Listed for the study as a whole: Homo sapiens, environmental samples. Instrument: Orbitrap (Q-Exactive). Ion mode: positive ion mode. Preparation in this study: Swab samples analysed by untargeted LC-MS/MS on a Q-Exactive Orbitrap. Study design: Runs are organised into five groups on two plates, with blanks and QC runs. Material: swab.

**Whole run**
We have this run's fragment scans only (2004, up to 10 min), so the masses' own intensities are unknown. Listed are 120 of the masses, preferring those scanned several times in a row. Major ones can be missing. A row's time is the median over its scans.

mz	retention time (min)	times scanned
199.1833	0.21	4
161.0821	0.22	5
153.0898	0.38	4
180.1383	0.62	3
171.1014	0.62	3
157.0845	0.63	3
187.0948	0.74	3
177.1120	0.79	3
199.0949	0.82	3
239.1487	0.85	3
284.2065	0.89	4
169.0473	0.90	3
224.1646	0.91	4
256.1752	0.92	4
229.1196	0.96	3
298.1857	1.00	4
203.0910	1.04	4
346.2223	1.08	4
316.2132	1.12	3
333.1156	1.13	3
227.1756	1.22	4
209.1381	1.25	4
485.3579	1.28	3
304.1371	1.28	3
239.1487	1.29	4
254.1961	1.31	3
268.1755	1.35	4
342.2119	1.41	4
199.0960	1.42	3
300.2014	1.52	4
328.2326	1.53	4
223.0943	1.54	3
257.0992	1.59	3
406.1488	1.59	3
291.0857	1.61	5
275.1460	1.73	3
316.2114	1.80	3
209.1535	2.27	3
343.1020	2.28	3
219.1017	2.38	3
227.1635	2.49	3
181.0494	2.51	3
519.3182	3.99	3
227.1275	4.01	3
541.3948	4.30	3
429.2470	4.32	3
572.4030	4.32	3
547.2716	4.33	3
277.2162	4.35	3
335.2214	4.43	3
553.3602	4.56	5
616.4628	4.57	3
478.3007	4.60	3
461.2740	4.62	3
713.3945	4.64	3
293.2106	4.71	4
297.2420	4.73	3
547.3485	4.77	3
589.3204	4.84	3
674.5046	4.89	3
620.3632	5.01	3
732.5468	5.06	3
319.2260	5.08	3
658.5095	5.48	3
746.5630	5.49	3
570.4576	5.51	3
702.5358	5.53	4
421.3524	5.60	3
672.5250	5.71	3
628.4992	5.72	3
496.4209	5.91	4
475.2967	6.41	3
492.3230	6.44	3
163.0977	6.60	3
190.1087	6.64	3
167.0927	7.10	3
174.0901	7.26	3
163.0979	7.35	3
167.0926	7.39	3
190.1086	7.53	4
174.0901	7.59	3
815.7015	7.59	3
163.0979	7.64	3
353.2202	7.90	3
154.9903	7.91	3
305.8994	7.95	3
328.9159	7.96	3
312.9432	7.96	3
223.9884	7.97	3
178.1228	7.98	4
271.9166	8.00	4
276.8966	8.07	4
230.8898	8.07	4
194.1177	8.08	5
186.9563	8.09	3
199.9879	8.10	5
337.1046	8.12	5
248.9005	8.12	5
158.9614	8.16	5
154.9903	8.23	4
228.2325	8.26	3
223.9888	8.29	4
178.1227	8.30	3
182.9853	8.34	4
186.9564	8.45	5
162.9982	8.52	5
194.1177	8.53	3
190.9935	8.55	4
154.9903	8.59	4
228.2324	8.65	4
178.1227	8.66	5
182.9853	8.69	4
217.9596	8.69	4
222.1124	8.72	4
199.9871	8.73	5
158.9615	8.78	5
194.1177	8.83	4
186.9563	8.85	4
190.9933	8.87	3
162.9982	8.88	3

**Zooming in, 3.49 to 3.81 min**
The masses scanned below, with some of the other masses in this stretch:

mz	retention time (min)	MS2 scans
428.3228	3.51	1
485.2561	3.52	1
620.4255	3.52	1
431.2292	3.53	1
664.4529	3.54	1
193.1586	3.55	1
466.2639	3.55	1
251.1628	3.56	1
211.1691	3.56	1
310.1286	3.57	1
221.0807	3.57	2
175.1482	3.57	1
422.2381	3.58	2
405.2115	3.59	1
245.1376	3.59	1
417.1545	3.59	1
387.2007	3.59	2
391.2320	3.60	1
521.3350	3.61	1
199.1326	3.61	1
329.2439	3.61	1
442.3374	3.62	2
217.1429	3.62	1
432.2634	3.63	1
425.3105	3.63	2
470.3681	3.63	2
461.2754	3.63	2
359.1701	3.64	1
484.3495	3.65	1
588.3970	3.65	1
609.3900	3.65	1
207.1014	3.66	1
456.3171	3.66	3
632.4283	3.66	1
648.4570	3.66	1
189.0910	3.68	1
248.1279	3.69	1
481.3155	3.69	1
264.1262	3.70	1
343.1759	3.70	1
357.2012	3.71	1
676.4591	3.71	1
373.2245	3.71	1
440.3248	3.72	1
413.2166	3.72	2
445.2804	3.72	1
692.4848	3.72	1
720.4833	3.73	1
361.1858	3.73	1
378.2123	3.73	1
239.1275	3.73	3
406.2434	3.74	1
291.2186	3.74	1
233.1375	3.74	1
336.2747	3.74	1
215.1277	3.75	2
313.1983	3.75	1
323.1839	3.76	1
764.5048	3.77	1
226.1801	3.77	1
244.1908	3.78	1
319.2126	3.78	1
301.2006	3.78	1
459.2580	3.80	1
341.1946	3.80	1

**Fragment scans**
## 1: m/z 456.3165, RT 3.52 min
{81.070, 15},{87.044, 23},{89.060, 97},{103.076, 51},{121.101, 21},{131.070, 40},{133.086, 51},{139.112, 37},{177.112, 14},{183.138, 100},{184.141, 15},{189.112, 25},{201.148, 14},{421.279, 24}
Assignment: Ion C21H46NO9+, likely [M+NH4]+ of C21H42O9; structure open.
Peak formulas, by exact mass: 81.070 C6H9+; 87.044 C4H7O2+; 89.060 C4H9O2+; 103.076 C5H11O2+; 121.101 C9H13+; 131.070 C6H11O3+; 139.112 C9H15O+; 183.138 C11H19O2+; 189.112 C9H17O4+; 201.148 C11H21O3+; 421.279 C21H41O8+ (loss of H2O + NH3)

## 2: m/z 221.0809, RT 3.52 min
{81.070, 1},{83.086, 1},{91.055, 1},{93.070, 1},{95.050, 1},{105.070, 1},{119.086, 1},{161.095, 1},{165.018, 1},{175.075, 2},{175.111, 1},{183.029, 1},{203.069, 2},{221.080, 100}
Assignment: Ion C12H13O4+, likely [M+H]+ of C12H12O4; structure open.
Peak formulas, by exact mass: 81.070 C6H9+; 91.055 C7H7+; 93.070 C7H9+; 95.050 C6H7O+; 105.070 C8H9+; 119.086 C9H11+; 165.018 C8H5O4+ (loss of C4H8); 175.075 C11H11O2+ (loss of CH2O2); 221.080 C12H13O4+ precursor
Ranked candidates for C12H12O4 [M+H]+: CC1(C)CC(=O)c2cc(C(=O)O)ccc2O1 0.20; 2,2-dimethyl-4-oxo-3H-chromene-5-carboxylic acid, CC1(C)CC(=O)c2c(cccc2C(=O)O)O1 0.03; none of these 0.77

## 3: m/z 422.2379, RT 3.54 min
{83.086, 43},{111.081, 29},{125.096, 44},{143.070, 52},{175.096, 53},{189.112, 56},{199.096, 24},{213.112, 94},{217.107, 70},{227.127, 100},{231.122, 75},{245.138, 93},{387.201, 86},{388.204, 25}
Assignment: Tentative composition C19H36NO9+.
Peak formulas, by exact mass: 83.086 C6H11+; 111.081 C7H11O+; 125.096 C8H13O+; 143.070 C7H11O3+; 175.096 C8H15O4+; 189.112 C9H17O4+; 199.096 C10H15O4+; 213.112 C11H17O4+; 217.107 C10H17O5+; 227.127 C12H19O4+; 231.122 C11H19O5+; 245.138 C12H21O5+; 387.201 C19H31O8+ (loss of H2O + NH3)

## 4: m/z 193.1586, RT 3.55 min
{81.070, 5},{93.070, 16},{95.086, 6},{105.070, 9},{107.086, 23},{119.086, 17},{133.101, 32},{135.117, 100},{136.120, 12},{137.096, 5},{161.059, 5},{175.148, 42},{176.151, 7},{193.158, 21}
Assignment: Ion C13H21O+, likely [M+H]+ of C13H20O; structure open.
Peak formulas, by exact mass: 81.070 C6H9+; 93.070 C7H9+; 95.086 C7H11+ (loss of C6H10O); 105.070 C8H9+ (loss of C5H12O); 107.086 C8H11+ (loss of C5H10O); 119.086 C9H11+ (loss of C4H10O); 135.117 C10H15+ (loss of C3H6O); 137.096 C9H13O+ (loss of C4H8); 175.148 C13H19+ (loss of H2O); 193.158 C13H21O+ precursor
Ranked candidates for C13H20O [M+H]+: Ionone, CC(=O)C=CC1C(C)=CCCC1(C)C 0.10; 1-(3-methyl-6-prop-1-en-2-ylcyclohex-2-en-1-yl)propan-2-one, C=C(C)C1CCC(C)=CC1CC(C)=O 0.05; pseudoionone, CC(=O)C=CC=C(C)CCC=C(C)C 0.04; none of these 0.81

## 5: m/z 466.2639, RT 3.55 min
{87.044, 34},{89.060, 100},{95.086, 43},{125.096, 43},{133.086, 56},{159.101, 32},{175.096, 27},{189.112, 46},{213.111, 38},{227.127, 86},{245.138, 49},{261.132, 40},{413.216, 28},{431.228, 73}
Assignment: Tentative composition C21H40NO10+.
Peak formulas, by exact mass: 87.044 C4H7O2+; 89.060 C4H9O2+; 95.086 C7H11+; 125.096 C8H13O+; 159.101 C8H15O3+; 175.096 C8H15O4+; 189.112 C9H17O4+; 213.111 C11H17O4+; 227.127 C12H19O4+; 245.138 C12H21O5+; 261.132 C12H21O6+; 413.216 C21H33O8+ (loss of 2 H2O + NH3); 431.228 C21H35O9+ (loss of H2O + NH3)

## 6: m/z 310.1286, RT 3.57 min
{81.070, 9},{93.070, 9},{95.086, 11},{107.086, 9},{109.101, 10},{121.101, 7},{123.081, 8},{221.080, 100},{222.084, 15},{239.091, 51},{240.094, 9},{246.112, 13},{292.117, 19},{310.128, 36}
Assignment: Ion C15H20NO6+, likely [M+H]+ of C15H19NO6; structure open.
Peak formulas, by exact mass: 81.070 C6H9+; 93.070 C7H9+; 95.086 C7H11+; 107.086 C8H11+; 109.101 C8H13+; 121.101 C9H13+; 123.081 C8H11O+; 221.080 C12H13O4+ (loss of C3H7NO2); 239.091 C12H15O5+ (loss of C3H5NO); 246.112 C14H16NO3+ (loss of CH2O2 + H2O); 292.117 C15H18NO5+ (loss of H2O); 310.128 C15H20NO6+ precursor

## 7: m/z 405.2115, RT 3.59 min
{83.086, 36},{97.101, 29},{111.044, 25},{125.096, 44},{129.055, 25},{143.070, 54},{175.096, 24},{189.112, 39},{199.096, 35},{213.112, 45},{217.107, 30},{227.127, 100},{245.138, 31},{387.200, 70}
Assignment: Tentative composition C19H33O9+.
Peak formulas, by exact mass: 83.086 C6H11+; 97.101 C7H13+; 111.044 C6H7O2+; 125.096 C8H13O+; 129.055 C6H9O3+; 143.070 C7H11O3+; 175.096 C8H15O4+; 189.112 C9H17O4+; 199.096 C10H15O4+; 213.112 C11H17O4+; 217.107 C10H17O5+; 227.127 C12H19O4+; 245.138 C12H21O5+; 387.200 C19H31O8+ (loss of H2O)

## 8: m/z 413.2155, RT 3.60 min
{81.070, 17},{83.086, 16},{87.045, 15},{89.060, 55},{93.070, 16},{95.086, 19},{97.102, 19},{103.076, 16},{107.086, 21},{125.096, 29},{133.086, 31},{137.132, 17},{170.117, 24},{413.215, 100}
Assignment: Tentative composition C21H33O8+. Another ion of the same compound would help confirm this.
Peak formulas, by exact mass: 81.070 C6H9+; 83.086 C6H11+; 87.045 C4H7O2+; 89.060 C4H9O2+; 93.070 C7H9+; 95.086 C7H11+; 97.102 C7H13+; 103.076 C5H11O2+; 107.086 C8H11+; 125.096 C8H13O+; 137.132 C10H17+; 413.215 C21H33O8+ precursor

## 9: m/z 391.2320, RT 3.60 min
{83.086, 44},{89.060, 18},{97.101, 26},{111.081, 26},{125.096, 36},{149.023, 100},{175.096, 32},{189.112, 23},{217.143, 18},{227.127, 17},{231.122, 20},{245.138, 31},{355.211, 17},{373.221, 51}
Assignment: Tentative composition C19H35O8+.
Peak formulas, by exact mass: 83.086 C6H11+; 89.060 C4H9O2+; 97.101 C7H13+; 111.081 C7H11O+; 125.096 C8H13O+; 149.023 C8H5O3+; 175.096 C8H15O4+; 189.112 C9H17O4+; 217.143 C11H21O4+; 227.127 C12H19O4+; 231.122 C11H19O5+; 245.138 C12H21O5+; 355.211 C19H31O6+ (loss of 2 H2O); 373.221 C19H33O7+ (loss of H2O)

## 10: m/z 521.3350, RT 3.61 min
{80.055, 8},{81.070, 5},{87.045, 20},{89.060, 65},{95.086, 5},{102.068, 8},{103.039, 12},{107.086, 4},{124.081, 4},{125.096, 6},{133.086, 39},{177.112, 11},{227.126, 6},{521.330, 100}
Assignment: By mass alone: 107.086 C8H11+, 103.039 C4H7O3+, 95.086 C7H11+, 89.060 C4H9O2+, 87.045 C4H7O2+, 81.070 C6H9+. Often a marker: 89.060 (polyethylene glycol unit); isomers are possible. No formula scored well. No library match.

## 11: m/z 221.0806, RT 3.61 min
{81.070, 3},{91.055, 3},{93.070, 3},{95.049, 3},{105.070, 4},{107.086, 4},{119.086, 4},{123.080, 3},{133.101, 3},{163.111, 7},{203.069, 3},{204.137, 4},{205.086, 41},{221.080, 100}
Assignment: Ion formula C12H13O4+; adduct and structure open.

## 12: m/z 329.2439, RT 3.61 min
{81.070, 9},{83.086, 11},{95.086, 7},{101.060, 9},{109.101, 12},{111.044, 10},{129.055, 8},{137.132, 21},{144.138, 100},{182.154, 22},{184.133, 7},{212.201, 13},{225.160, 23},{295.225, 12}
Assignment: By mass alone: 137.132 C10H17+, 111.044 C6H7O2+, 109.101 C8H13+, 101.060 C5H9O2+, 95.086 C7H11+, 83.086 C6H11+, 81.070 C6H9+. Candidate ion formulas, none certain: C17H33N2O4+, score 0.37. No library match.

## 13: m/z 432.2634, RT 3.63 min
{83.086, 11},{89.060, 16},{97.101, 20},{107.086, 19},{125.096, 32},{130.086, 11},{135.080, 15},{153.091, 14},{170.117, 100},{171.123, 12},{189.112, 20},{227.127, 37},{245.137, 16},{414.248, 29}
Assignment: By mass alone: 107.086 C8H11+, 97.101 C7H13+, 89.060 C4H9O2+, 83.086 C6H11+. Often a marker: 89.060 (polyethylene glycol unit); isomers are possible. No formula scored well. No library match.

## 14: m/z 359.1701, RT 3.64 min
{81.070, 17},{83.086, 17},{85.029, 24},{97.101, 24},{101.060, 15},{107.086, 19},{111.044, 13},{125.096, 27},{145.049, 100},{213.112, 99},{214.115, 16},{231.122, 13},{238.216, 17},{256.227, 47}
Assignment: Tentative composition C17H27O8+.
Peak formulas, by exact mass: 81.070 C6H9+; 83.086 C6H11+; 85.029 C4H5O2+; 97.101 C7H13+; 101.060 C5H9O2+; 107.086 C8H11+; 111.044 C6H7O2+; 125.096 C8H13O+; 145.049 C6H9O4+; 213.112 C11H17O4+

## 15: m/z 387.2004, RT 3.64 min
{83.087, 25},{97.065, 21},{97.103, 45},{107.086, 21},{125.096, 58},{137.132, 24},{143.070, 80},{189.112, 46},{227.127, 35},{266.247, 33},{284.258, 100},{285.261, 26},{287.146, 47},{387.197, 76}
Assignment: By mass alone: 137.132 C10H17+, 107.086 C8H11+, 97.065 C6H9O+. No formula scored well. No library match.

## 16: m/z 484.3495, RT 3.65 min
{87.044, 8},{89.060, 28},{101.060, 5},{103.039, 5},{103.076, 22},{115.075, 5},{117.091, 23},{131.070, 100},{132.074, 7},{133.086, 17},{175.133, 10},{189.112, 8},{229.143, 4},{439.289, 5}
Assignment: Tentative composition C23H50NO9+. This scan alone may not settle the call.
Peak formulas, by exact mass: 87.044 C4H7O2+; 89.060 C4H9O2+; 101.060 C5H9O2+; 103.039 C4H7O3+; 103.076 C5H11O2+; 115.075 C6H11O2+; 117.091 C6H13O2+; 131.070 C6H11O3+; 175.133 C9H19O3+; 189.112 C9H17O4+; 229.143 C12H21O4+; 439.289 C21H43O9+ (loss of C2H7N)

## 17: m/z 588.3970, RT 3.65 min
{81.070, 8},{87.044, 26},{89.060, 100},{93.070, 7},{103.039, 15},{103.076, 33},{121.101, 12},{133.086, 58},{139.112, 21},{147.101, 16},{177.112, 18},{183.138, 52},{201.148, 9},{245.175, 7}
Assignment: Ion C27H58NO12+, likely [M+NH4]+ of C27H54O12; structure open.
Peak formulas, by exact mass: 81.070 C6H9+; 87.044 C4H7O2+; 89.060 C4H9O2+; 93.070 C7H9+; 103.039 C4H7O3+; 103.076 C5H11O2+; 121.101 C9H13+; 139.112 C9H15O+; 147.101 C7H15O3+; 183.138 C11H19O2+; 201.148 C11H21O3+; 245.175 C13H25O4+

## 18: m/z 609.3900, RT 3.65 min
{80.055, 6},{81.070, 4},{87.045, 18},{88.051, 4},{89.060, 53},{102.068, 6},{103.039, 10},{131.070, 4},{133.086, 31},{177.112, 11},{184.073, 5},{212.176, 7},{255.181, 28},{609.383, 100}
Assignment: By mass alone: 103.039 C4H7O3+, 89.060 C4H9O2+, 87.045 C4H7O2+, 81.070 C6H9+. Often a marker: 89.060 (polyethylene glycol unit); isomers are possible. No formula scored well. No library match.

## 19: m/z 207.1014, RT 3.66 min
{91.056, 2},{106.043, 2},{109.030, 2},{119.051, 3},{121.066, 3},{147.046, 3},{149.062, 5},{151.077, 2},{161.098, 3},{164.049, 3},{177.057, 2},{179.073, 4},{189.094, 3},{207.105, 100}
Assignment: No formula scored well. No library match.

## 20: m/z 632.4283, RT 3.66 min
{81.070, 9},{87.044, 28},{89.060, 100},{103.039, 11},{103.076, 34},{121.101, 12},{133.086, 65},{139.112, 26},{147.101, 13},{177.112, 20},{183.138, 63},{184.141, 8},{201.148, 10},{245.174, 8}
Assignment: By mass alone: 121.101 C9H13+, 103.076 C5H11O2+, 103.039 C4H7O3+, 89.060 C4H9O2+, 87.044 C4H7O2+, 81.070 C6H9+. Often a marker: 89.060 (polyethylene glycol unit); isomers are possible. Candidate ion formulas, none certain: C33H63NO8P+, score 0.49. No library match.

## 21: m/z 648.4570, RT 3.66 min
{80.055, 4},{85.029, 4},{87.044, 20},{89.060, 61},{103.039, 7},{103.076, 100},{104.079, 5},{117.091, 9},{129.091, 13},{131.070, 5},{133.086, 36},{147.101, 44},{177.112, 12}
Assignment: Ion C30H66NO13+, likely [M+NH4]+ of C30H62O13; structure open. Likely class: Organooxygen compounds.
Peak formulas, by exact mass: 85.029 C4H5O2+; 87.044 C4H7O2+; 89.060 C4H9O2+; 103.039 C4H7O3+; 103.076 C5H11O2+; 117.091 C6H13O2+; 129.091 C7H13O2+; 131.070 C6H11O3+; 147.101 C7H15O3+

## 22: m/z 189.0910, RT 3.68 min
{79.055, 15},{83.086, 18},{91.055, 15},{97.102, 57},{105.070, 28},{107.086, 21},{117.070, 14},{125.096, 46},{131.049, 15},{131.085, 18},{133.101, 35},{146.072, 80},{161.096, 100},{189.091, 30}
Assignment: Ion formula C12H13O2+; adduct and structure open.
Peak formulas, by exact mass: 79.055 C6H7+; 91.055 C7H7+ (loss of C5H6O2); 105.070 C8H9+ (loss of C4H4O2); 107.086 C8H11+ (loss of C4H2O2); 117.070 C9H9+ (loss of C3H4O2); 131.049 C9H7O+ (loss of C3H6O); 131.085 C10H11+ (loss of C2H2O2); 146.072 C10H10O+•; 161.096 C11H13O+ (loss of CO); 189.091 C12H13O2+ precursor

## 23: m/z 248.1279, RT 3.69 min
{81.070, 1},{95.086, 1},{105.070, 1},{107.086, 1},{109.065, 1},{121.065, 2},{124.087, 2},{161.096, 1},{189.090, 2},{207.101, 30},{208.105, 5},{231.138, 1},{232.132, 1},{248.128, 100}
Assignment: Ion formula C14H18NO3+; adduct and structure open.
Peak formulas, by exact mass: 81.070 C6H9+; 95.086 C7H11+; 105.070 C8H9+; 107.086 C8H11+; 109.065 C7H9O+; 121.065 C8H9O+; 161.096 C11H13O+ (loss of C3H5NO2); 207.101 C12H15O3+ (loss of C2H3N); 248.128 C14H18NO3+ precursor

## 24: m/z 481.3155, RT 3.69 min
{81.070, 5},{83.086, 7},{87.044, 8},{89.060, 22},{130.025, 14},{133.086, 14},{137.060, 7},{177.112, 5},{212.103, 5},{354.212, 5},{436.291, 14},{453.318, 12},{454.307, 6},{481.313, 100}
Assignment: Precursor loses HCN to 454.307. By mass alone: 89.060 C4H9O2+, 87.044 C4H7O2+, 83.086 C6H11+, 81.070 C6H9+. Often a marker: 89.060 (polyethylene glycol unit); isomers are possible. No formula scored well. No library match.

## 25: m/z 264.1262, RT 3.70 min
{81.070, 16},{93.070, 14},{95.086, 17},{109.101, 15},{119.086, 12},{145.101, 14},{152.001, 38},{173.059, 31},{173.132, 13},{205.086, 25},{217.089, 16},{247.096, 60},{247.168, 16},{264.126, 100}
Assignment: By mass alone: 173.132 C13H17+, 145.101 C11H13+, 119.086 C9H11+, 109.101 C8H13+, 95.086 C7H11+, 93.070 C7H9+, 81.070 C6H9+. No formula scored well. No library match.

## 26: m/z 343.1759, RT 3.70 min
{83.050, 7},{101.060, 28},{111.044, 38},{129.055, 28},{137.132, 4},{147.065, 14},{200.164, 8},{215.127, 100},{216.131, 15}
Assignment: Ion formula C17H27O7+; adduct and structure open.
Peak formulas, by exact mass: 83.050 C5H7O+; 101.060 C5H9O2+; 111.044 C6H7O2+; 129.055 C6H9O3+; 137.132 C10H17+; 147.065 C6H11O4+; 215.127 C11H19O4+

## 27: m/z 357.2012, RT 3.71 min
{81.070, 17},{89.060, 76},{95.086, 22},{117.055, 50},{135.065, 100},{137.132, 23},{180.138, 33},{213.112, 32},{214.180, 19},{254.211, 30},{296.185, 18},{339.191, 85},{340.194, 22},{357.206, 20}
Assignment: Formula C17H28N2O6 ([M+H]+), rings plus double bonds: 5. No structure assigned.
Peak formulas, by exact mass: 81.070 C6H9+; 89.060 C4H9O2+; 95.086 C7H11+; 117.055 C5H9O3+; 135.065 C5H11O4+; 137.132 C10H17+; 180.138 C11H18NO+; 213.112 C11H17O4+; 214.180 C12H24NO2+; 254.211 C15H28NO2+; 296.185 C16H26NO4+ (loss of CH3NO2); 339.191 C17H27N2O5+ (loss of H2O); 357.206 C17H29N2O6+ precursor

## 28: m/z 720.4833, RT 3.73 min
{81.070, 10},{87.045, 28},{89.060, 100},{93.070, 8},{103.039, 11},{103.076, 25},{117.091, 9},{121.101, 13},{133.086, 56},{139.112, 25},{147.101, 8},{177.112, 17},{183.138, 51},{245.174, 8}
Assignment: By mass alone: 121.101 C9H13+, 117.091 C6H13O2+, 103.076 C5H11O2+, 103.039 C4H7O3+, 93.070 C7H9+, 89.060 C4H9O2+, 87.045 C4H7O2+, 81.070 C6H9+. Often a marker: 89.060 (polyethylene glycol unit); isomers are possible. Candidate ion formulas, none certain: C37H71NO10P+, score 0.13. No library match.

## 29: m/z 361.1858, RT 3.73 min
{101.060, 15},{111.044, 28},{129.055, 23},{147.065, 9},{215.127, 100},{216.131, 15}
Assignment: Ion C17H29O8+, likely [M+H]+ of C17H28O8; structure open. Likely class: Carboxylic acids and derivatives.
Peak formulas, by exact mass: 101.060 C5H9O2+; 111.044 C6H7O2+; 129.055 C6H9O3+; 147.065 C6H11O4+; 215.127 C11H19O4+
Ranked candidates for C17H28O8 [M+H]+: CC(C)(COC(=O)CCCCC(=O)O)COC(=O)CCCCC(=O)O 0.46; 6-[5-(5-carboxypentanoyloxy)pentoxy]-6-oxohexanoic acid, O=C(O)CCCCC(=O)OCCCCCOC(=O)CCCCC(=O)O 0.10; 6-[3-(5-carboxypentanoyloxy)pentoxy]-6-oxohexanoic acid, CCC(CCOC(=O)CCCCC(=O)O)OC(=O)CCCCC(=O)O 0.09; 6-[2-(5-carboxypentanoyloxy)pentoxy]-6-oxohexanoic acid, CCCC(COC(=O)CCCCC(=O)O)OC(=O)CCCCC(=O)O 0.05; 6-[4-(5-carboxypentanoyloxy)pentoxy]-6-oxohexanoic acid, CC(CCCOC(=O)CCCCC(=O)O)OC(=O)CCCCC(=O)O 0.04; none of these 0.26

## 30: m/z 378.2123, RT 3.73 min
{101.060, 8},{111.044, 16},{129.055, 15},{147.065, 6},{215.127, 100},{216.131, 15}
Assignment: Comes out with scan 29, and together they fit one molecule, C17H28O8, as [M+H]+ there and [M+NH4]+ here. The ion is then C17H32NO8+.
Peak formulas, by exact mass: 101.060 C5H9O2+; 111.044 C6H7O2+; 129.055 C6H9O3+; 147.065 C6H11O4+; 215.127 C11H19O4+
Ranked candidates for C17H28O8 [M+NH4]+: CC(C)(COC(=O)CCCCC(=O)O)COC(=O)CCCCC(=O)O 0.48; 6-[5-(5-carboxypentanoyloxy)pentoxy]-6-oxohexanoic acid, O=C(O)CCCCC(=O)OCCCCCOC(=O)CCCCC(=O)O 0.11; 6-[3-(5-carboxypentanoyloxy)pentoxy]-6-oxohexanoic acid, CCC(CCOC(=O)CCCCC(=O)O)OC(=O)CCCCC(=O)O 0.06; 6-[4-(5-carboxypentanoyloxy)pentoxy]-6-oxohexanoic acid, CC(CCCOC(=O)CCCCC(=O)O)OC(=O)CCCCC(=O)O 0.05; 6-[2-(5-carboxypentanoyloxy)pentoxy]-6-oxohexanoic acid, CCCC(COC(=O)CCCCC(=O)O)OC(=O)CCCCC(=O)O 0.04; none of these 0.26

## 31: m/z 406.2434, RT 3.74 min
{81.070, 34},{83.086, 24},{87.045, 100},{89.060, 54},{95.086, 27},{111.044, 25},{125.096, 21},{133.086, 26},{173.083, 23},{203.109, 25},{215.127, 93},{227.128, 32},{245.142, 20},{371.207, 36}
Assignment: Ion formula C19H36NO8+; adduct and structure open.
Peak formulas, by exact mass: 81.070 C6H9+; 83.086 C6H11+; 87.045 C4H7O2+; 89.060 C4H9O2+; 95.086 C7H11+; 111.044 C6H7O2+; 125.096 C8H13O+; 173.083 C11H11NO+•; 215.127 C11H19O4+; 227.128 C12H19O4+; 371.207 C19H31O7+ (loss of H2O + NH3)

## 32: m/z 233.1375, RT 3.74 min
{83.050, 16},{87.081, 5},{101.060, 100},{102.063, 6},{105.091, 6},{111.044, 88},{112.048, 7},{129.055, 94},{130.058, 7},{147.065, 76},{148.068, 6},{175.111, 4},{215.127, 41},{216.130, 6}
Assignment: Ion C11H21O5+, likely [M+H]+ of C11H20O5; structure open. Likely class: Hydroxy acids and derivatives.
Peak formulas, by exact mass: 83.050 C5H7O+; 87.081 C5H11O+; 101.060 C5H9O2+; 105.091 C5H13O2+; 111.044 C6H7O2+; 129.055 C6H9O3+; 147.065 C6H11O4+ (loss of C5H10O); 215.127 C11H19O4+ (loss of H2O)
Ranked candidates for C11H20O5 [M+H]+: neopentyl glycol adipate, CC(C)(CO)COC(=O)CCCCC(=O)O 0.31; 6-(3-hydroxypentoxy)-6-oxohexanoic acid, CCC(O)CCOC(=O)CCCCC(=O)O 0.04; none of these 0.65

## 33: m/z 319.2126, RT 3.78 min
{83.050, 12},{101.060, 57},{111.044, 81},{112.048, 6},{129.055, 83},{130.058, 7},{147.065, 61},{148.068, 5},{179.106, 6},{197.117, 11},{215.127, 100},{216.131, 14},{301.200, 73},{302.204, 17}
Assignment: Ion C16H31O6+, likely [M+H]+ of C16H30O6; structure open. Likely class: Fatty Acyls.
Peak formulas, by exact mass: 83.050 C5H7O+; 101.060 C5H9O2+; 111.044 C6H7O2+; 129.055 C6H9O3+; 147.065 C6H11O4+; 215.127 C11H19O4+; 301.200 C16H29O5+ (loss of H2O)
Ranked candidates for C16H30O6 [M+H]+: bis(3-hydroxy-2,2-dimethylpropyl) hexanedioate, CC(C)(CO)COC(=O)CCCCC(=O)OCC(C)(C)CO 0.21; bis(5-hydroxypentyl) hexanedioate, O=C(CCCCC(=O)OCCCCCO)OCCCCCO 0.05; none of these 0.74

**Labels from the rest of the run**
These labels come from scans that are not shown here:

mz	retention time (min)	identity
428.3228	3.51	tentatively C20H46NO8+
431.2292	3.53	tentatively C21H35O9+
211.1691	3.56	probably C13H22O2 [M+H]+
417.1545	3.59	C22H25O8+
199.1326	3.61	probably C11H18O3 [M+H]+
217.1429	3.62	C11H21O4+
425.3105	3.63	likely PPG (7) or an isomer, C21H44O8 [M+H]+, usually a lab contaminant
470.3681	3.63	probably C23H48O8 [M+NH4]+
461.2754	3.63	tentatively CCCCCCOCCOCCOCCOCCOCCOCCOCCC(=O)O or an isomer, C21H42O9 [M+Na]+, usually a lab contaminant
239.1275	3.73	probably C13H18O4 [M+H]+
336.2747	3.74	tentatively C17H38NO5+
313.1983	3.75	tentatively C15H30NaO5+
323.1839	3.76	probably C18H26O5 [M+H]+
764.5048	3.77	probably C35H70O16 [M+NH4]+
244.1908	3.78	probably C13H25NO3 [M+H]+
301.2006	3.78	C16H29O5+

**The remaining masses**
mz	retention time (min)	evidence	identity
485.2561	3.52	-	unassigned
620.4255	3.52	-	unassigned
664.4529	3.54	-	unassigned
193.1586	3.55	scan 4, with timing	probably [M+H-H2O]+ of the molecule that gives 211.1691 (C13H22O2)
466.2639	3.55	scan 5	tentatively C21H40NO10+
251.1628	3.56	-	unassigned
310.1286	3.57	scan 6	probably C15H19NO6 [M+H]+
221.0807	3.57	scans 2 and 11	probably C12H12O4 [M+H]+
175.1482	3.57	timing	probably [M+H-2H2O]+ of the molecule that gives 211.1691 (C13H22O2)
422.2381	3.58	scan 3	tentatively C19H36NO9+
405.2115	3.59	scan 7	tentatively C19H33O9+
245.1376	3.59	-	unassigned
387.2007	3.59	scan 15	unassigned
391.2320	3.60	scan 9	tentatively C19H35O8+
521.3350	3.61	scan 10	unassigned
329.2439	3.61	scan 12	unassigned
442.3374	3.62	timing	probably [M+NH4]+ of the molecule that gives 425.3105 (likely PPG (7) or an isomer), usually a lab contaminant
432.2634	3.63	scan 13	unassigned
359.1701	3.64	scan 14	tentatively C17H27O8+
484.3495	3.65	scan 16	tentatively C23H50NO9+
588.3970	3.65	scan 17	probably C27H54O12 [M+NH4]+
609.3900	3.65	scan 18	unassigned
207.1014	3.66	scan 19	unassigned
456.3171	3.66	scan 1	probably C21H42O9 [M+NH4]+
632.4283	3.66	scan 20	unassigned
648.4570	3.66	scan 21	probably C30H62O13 [M+NH4]+
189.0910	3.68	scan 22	C12H13O2+
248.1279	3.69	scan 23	C14H18NO3+
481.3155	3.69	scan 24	unassigned
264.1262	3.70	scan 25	unassigned
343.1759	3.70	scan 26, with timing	probably [M+H-H2O]+ of the molecule that gives 361.1858 (C17H28O8)
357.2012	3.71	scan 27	probably C17H28N2O6 [M+H]+
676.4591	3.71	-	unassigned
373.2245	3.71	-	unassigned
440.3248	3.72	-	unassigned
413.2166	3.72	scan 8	tentatively C21H33O8+
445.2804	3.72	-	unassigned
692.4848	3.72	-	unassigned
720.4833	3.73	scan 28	unassigned
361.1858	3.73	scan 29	probably C17H28O8 [M+H]+
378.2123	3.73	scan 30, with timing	probably [M+NH4]+ of the molecule that gives 361.1858 (C17H28O8)
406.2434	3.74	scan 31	C19H36NO8+
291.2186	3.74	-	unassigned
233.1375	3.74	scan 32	probably C11H20O5 [M+H]+
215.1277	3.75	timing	probably [M+H-H2O]+ of the molecule that gives 233.1375 (C11H20O5)
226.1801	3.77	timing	probably [M+H-H2O]+ of the molecule that gives 244.1908 (C13H25NO3)
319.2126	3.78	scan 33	probably C16H30O6 [M+H]+
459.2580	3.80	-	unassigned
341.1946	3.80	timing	probably [M+Na]+ of the molecule that gives 319.2126 (C16H30O6)

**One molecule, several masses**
- At 3.56 min, 3 masses probably come from one molecule, C13H22O2: 211.1691 [M+H]+, 193.1586 [M+H-H2O]+ and 175.1482 [M+H-2H2O]+.
- At 3.63 min, 2 masses probably come from one molecule, likely PPG (7) or an isomer (C21H44O8), usually a lab contaminant: 425.3105 [M+H]+ and 442.3374 [M+NH4]+.
- At 3.73 min, 3 masses probably come from one molecule, C17H28O8: 361.1858 [M+H]+, 378.2123 [M+NH4]+ and 343.1759 [M+H-H2O]+.
- At 3.74 min, 2 masses probably come from one molecule, C11H20O5: 233.1375 [M+H]+ and 215.1277 [M+H-H2O]+.
- At 3.78 min, 2 masses probably come from one molecule, C13H25NO3: 244.1908 [M+H]+ and 226.1801 [M+H-H2O]+.
- At 3.78 min, 2 masses probably come from one molecule, C16H30O6: 319.2126 [M+H]+ and 341.1946 [M+Na]+.